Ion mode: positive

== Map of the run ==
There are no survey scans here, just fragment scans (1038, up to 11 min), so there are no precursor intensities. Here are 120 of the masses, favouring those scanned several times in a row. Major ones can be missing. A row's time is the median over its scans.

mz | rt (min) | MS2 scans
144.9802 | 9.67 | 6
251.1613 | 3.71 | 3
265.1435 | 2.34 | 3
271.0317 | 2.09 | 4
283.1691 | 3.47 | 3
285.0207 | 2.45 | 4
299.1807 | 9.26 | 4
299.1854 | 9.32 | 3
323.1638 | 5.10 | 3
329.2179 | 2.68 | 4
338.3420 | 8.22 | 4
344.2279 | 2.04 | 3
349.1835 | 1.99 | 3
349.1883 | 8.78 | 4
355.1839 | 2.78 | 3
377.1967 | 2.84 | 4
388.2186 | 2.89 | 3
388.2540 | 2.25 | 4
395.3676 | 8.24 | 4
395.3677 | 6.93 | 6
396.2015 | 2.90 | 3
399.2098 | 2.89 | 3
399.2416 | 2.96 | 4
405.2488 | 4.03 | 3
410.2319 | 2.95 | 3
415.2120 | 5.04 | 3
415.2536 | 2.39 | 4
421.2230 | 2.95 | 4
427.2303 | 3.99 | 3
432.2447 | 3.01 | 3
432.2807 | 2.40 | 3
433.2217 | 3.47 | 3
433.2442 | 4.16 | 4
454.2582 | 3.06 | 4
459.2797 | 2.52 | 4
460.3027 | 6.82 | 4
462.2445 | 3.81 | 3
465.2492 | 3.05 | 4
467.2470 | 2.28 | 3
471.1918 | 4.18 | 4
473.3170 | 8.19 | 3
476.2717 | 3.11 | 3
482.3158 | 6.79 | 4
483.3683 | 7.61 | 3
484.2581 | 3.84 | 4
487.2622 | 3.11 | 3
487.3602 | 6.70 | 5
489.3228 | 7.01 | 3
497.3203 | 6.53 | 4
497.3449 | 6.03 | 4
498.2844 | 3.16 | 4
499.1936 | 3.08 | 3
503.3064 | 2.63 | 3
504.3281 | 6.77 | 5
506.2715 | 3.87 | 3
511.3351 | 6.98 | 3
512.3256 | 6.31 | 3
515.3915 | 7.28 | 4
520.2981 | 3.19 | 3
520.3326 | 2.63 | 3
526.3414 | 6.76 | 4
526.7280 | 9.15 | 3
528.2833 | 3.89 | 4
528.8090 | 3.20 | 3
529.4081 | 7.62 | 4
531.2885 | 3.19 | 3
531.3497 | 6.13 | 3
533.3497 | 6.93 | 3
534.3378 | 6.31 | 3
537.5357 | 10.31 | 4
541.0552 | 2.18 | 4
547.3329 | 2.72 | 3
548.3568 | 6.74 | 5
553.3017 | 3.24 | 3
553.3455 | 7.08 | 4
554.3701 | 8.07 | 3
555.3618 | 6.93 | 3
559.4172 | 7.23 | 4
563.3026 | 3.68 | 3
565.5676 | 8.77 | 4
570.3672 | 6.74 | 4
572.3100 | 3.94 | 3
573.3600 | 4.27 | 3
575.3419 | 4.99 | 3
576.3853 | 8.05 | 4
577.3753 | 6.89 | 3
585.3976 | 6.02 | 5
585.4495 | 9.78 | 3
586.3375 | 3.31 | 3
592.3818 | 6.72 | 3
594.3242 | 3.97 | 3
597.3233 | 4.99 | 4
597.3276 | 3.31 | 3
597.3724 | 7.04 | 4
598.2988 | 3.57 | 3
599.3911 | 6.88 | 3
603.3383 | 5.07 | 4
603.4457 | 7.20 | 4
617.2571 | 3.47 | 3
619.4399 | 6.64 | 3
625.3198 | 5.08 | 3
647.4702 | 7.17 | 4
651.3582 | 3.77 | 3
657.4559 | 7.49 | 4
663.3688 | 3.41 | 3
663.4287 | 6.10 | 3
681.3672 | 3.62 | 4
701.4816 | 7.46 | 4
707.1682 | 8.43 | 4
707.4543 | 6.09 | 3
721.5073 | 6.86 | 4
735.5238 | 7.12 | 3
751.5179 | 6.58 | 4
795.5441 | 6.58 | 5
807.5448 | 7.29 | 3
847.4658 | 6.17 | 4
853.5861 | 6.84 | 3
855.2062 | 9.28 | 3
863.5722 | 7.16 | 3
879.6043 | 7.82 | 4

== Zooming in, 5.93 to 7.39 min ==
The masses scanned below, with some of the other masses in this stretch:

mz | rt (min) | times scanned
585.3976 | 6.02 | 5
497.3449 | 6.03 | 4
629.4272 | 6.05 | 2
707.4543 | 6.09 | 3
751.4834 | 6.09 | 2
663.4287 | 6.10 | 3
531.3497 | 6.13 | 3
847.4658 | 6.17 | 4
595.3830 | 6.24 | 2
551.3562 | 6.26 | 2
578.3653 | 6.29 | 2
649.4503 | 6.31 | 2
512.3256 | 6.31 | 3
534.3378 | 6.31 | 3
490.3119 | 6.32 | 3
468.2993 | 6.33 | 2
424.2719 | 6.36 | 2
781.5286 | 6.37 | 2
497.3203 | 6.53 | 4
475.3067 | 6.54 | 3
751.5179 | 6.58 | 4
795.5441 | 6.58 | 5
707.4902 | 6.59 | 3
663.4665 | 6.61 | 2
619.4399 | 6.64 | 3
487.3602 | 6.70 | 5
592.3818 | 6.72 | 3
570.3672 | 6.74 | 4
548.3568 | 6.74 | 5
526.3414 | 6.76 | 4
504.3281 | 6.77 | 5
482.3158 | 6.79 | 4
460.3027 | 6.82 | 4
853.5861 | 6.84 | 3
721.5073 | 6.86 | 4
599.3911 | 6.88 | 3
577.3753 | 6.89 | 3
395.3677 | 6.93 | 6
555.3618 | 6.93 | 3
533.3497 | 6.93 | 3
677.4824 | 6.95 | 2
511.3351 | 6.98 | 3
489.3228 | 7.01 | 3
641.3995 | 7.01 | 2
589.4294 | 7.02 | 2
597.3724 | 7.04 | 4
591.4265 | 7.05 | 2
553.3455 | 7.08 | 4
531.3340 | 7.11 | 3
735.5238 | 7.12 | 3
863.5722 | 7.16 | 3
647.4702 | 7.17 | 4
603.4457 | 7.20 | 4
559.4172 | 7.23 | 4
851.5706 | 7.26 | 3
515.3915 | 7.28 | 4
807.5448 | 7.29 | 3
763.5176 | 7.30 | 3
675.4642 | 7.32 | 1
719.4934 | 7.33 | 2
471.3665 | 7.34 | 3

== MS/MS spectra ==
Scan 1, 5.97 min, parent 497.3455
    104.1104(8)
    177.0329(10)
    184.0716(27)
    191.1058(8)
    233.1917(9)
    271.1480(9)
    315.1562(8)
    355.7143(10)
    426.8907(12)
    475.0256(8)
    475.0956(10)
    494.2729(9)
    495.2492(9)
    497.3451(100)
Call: Not annotated.

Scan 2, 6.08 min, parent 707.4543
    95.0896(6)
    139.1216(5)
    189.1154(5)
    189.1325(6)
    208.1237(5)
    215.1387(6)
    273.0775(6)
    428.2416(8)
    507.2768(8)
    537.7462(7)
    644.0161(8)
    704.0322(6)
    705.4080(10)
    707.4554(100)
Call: Best ion formula, uncertain: C34H68NaO13+. A better scan would help confirm this.

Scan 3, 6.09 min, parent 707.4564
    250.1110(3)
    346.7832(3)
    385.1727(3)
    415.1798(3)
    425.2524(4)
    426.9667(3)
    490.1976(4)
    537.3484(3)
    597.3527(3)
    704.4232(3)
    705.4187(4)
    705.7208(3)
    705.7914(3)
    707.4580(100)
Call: Best ion formula, uncertain: C34H68NaO13+. A better scan would help confirm this.

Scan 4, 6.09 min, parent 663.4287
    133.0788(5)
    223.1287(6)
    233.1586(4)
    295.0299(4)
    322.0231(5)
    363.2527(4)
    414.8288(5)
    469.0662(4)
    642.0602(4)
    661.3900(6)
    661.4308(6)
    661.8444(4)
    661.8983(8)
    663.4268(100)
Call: Best ion formula, uncertain: C32H64NaO12+. This ion alone may not settle the call.

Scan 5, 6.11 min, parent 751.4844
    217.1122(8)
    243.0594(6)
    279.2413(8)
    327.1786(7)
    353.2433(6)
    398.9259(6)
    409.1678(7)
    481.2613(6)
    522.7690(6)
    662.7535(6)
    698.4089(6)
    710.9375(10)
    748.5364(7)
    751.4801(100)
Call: Best ion formula, uncertain: C36H72NaO14+. A better scan would help confirm this.

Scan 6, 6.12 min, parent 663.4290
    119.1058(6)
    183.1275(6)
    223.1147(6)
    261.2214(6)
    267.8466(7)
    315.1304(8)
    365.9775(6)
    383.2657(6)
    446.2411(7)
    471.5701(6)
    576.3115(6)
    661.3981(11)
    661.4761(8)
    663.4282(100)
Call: Best ion formula, uncertain: C32H64NaO12+. This ion alone may not settle the call.

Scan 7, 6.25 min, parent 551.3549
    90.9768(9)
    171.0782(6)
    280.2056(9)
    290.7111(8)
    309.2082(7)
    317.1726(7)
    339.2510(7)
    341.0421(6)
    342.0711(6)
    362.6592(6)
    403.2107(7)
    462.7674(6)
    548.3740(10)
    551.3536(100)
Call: Best ion formula, uncertain: C29H52NaO8+. This ion alone may not settle the call.

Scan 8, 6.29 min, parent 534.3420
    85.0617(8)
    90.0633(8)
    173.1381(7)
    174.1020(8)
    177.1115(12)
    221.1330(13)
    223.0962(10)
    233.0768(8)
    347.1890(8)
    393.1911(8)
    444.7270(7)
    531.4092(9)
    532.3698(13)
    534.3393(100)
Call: Best ion formula, uncertain: C30H48NO7+.

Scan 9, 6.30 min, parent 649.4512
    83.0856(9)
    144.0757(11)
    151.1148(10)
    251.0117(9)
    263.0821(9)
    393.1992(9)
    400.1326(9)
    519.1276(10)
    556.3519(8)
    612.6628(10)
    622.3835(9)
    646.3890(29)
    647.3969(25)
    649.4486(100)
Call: Low-mass fragments fit 83.0856 C6H11+.

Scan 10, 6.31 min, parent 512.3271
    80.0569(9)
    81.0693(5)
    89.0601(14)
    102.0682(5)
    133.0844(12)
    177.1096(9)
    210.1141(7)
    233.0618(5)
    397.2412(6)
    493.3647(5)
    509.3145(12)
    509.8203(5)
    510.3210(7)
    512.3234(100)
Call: Low-mass fragments fit 89.0601 C4H9O2+, 81.0693 C6H9+.

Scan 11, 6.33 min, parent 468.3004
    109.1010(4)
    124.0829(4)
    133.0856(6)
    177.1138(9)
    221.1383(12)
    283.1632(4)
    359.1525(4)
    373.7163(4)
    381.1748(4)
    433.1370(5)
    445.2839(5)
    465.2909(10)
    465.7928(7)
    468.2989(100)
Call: Low-mass fragments fit 133.0856 C6H13O3+, 109.1010 C8H13+.

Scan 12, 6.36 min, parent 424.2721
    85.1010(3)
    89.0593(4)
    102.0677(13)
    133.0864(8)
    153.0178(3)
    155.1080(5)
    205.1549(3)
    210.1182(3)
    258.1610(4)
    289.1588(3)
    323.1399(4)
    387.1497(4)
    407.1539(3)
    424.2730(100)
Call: Low-mass fragments fit 133.0864 C6H13O3+, 89.0593 C4H9O2+, 85.1010 C6H13+.

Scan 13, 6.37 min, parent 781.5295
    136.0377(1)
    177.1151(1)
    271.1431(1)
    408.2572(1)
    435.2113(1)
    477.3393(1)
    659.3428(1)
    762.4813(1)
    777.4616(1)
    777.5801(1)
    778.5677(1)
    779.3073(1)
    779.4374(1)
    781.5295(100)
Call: Best ion formula, uncertain: C38H78NaO14+. This ion alone may not settle the call.

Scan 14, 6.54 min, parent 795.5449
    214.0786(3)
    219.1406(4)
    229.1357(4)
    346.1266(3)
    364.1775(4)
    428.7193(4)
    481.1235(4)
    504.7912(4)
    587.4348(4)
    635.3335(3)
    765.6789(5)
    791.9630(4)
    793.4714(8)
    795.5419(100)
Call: Best ion formula, uncertain: C39H80NaO14+. This ion alone may not settle the call.

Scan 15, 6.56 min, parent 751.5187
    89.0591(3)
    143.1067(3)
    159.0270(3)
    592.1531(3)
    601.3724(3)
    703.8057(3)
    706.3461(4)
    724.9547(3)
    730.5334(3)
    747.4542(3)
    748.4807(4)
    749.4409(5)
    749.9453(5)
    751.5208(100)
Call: Best ion formula, uncertain: C37H76NaO13+. This ion alone may not settle the call.

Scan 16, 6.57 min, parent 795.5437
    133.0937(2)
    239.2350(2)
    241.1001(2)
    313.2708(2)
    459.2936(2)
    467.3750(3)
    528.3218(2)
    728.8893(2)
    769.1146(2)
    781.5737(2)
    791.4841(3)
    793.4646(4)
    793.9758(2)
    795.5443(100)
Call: Best ion formula, uncertain: C39H80NaO14+. This ion alone may not settle the call.

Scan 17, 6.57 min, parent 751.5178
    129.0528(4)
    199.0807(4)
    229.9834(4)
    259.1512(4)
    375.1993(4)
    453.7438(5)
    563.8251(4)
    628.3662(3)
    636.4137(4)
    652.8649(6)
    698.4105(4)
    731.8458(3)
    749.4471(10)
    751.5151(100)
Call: Best ion formula, uncertain: C37H76NaO13+. This ion alone may not settle the call.

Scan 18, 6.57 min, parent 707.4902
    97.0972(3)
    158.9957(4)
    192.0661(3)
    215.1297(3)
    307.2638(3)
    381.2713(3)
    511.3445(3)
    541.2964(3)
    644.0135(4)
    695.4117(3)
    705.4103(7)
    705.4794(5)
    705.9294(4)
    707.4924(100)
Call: Best ion formula, uncertain: C35H72NaO12+. This ion alone may not settle the call.

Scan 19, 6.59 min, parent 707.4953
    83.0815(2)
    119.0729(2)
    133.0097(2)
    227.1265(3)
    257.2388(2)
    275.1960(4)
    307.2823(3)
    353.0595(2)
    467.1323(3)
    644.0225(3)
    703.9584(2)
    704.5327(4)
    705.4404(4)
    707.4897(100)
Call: Best ion formula, uncertain: C35H72NaO12+. This ion alone may not settle the call.

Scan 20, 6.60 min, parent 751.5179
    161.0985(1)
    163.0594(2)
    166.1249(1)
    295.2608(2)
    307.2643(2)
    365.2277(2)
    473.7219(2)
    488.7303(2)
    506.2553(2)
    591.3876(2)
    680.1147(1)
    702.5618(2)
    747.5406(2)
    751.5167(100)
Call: Best ion formula, uncertain: C37H76NaO13+. This ion alone may not settle the call.

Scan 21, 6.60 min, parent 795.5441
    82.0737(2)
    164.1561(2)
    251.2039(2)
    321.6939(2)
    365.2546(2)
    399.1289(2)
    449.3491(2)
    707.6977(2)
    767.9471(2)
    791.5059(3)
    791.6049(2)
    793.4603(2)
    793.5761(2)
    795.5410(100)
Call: Best ion formula, uncertain: C39H80NaO14+. This ion alone may not settle the call.

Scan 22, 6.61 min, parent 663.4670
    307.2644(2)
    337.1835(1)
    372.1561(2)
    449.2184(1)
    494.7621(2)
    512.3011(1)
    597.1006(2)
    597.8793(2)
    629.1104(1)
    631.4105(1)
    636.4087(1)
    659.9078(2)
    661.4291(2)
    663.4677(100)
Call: Best ion formula, uncertain: C33H68NaO11+. This ion alone may not settle the call.

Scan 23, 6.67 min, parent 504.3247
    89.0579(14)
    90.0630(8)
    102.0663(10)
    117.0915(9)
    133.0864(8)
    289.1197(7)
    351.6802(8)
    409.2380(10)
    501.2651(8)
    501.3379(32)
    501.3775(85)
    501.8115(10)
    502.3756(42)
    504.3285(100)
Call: Low-mass fragments fit 133.0864 C6H13O3+, 117.0915 C6H13O2+.

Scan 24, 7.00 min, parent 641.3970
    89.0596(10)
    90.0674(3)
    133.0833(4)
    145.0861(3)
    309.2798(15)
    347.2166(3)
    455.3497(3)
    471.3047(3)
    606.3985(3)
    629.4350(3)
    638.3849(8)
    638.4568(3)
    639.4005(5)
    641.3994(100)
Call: Low-mass fragments fit 145.0861 C7H13O3+, 89.0596 C4H9O2+.

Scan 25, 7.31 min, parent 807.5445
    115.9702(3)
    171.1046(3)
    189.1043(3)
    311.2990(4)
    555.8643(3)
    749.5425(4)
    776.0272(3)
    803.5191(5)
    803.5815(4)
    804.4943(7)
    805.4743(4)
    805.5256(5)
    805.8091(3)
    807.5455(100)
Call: Best ion formula, uncertain: C40H80NaO14+. This ion alone may not settle the call.

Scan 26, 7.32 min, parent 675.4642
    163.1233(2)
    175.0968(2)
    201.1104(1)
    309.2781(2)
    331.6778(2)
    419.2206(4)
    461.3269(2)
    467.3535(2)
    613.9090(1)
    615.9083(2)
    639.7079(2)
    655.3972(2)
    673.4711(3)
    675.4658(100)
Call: Best ion formula, uncertain: C34H68NaO11+. A better scan would help confirm this.

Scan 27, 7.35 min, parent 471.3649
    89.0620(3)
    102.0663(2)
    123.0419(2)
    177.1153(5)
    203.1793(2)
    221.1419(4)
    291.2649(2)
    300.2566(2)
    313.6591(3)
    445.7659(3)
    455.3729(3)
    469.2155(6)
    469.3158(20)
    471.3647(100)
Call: Best ion formula, uncertain: C25H52NaO6+. This ion alone may not settle the call.

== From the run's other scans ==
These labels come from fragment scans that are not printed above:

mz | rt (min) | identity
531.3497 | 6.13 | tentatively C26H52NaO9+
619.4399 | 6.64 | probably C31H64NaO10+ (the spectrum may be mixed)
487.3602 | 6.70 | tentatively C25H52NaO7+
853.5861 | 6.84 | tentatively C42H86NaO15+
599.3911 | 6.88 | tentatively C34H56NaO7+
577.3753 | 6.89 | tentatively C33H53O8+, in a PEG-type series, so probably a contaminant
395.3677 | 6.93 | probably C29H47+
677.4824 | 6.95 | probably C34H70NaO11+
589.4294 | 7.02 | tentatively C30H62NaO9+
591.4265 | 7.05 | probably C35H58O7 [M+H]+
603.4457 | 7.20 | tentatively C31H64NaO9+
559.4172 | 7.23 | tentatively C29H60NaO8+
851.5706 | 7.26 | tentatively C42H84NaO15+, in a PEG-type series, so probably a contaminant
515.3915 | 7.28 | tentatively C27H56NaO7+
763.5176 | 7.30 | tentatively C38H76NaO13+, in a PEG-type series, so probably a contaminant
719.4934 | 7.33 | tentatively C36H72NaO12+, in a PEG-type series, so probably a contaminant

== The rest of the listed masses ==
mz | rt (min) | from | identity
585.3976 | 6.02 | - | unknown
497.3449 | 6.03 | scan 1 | unknown
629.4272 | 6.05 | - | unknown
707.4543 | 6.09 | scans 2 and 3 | tentatively C34H68NaO13+
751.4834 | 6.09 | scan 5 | tentatively C36H72NaO14+
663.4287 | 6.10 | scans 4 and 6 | tentatively C32H64NaO12+
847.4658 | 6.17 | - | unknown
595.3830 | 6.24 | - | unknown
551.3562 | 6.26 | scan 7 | tentatively C29H52NaO8+
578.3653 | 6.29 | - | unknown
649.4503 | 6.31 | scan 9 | unknown
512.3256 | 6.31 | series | likely a PEG-type polymer or detergent, one of a series 44.026 Da apart in neutral mass
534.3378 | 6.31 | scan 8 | tentatively C30H48NO7+, in a PEG-type series, so probably a contaminant
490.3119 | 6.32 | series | likely a PEG-type polymer or detergent, one of a series 44.026 Da apart in neutral mass
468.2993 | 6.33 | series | likely a PEG-type polymer or detergent, one of a series 44.026 Da apart in neutral mass
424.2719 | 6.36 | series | likely a PEG-type polymer or detergent, one of a series 44.026 Da apart in neutral mass
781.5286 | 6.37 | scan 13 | tentatively C38H78NaO14+
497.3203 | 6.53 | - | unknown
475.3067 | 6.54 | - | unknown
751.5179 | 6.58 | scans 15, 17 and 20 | tentatively C37H76NaO13+
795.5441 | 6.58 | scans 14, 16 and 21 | tentatively C39H80NaO14+
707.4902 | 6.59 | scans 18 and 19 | tentatively C35H72NaO12+
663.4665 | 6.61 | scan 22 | tentatively C33H68NaO11+
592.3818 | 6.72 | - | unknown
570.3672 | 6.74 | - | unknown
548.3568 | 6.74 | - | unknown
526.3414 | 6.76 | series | likely a PEG-type polymer or detergent, one of a series 44.026 Da apart in neutral mass
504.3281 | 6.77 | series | likely a PEG-type polymer or detergent, one of a series 44.026 Da apart in neutral mass
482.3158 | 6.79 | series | likely a PEG-type polymer or detergent, one of a series 44.026 Da apart in neutral mass
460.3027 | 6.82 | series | likely a PEG-type polymer or detergent, one of a series 44.026 Da apart in neutral mass
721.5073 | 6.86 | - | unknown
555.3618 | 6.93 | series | likely a PEG-type polymer or detergent, one of a series 44.026 Da apart in neutral mass
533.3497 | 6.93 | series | likely a PEG-type polymer or detergent, one of a series 44.026 Da apart in neutral mass
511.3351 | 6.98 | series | likely a PEG-type polymer or detergent, one of a series 44.026 Da apart in neutral mass
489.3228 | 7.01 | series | likely a PEG-type polymer or detergent, one of a series 44.026 Da apart in neutral mass
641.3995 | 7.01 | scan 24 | unknown
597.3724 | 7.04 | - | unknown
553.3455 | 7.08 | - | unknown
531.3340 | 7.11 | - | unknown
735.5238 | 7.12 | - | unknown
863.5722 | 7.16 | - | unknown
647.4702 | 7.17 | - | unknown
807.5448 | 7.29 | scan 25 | tentatively C40H80NaO14+, in a PEG-type series, so probably a contaminant
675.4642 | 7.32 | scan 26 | tentatively C34H68NaO11+
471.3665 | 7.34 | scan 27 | tentatively C25H52NaO6+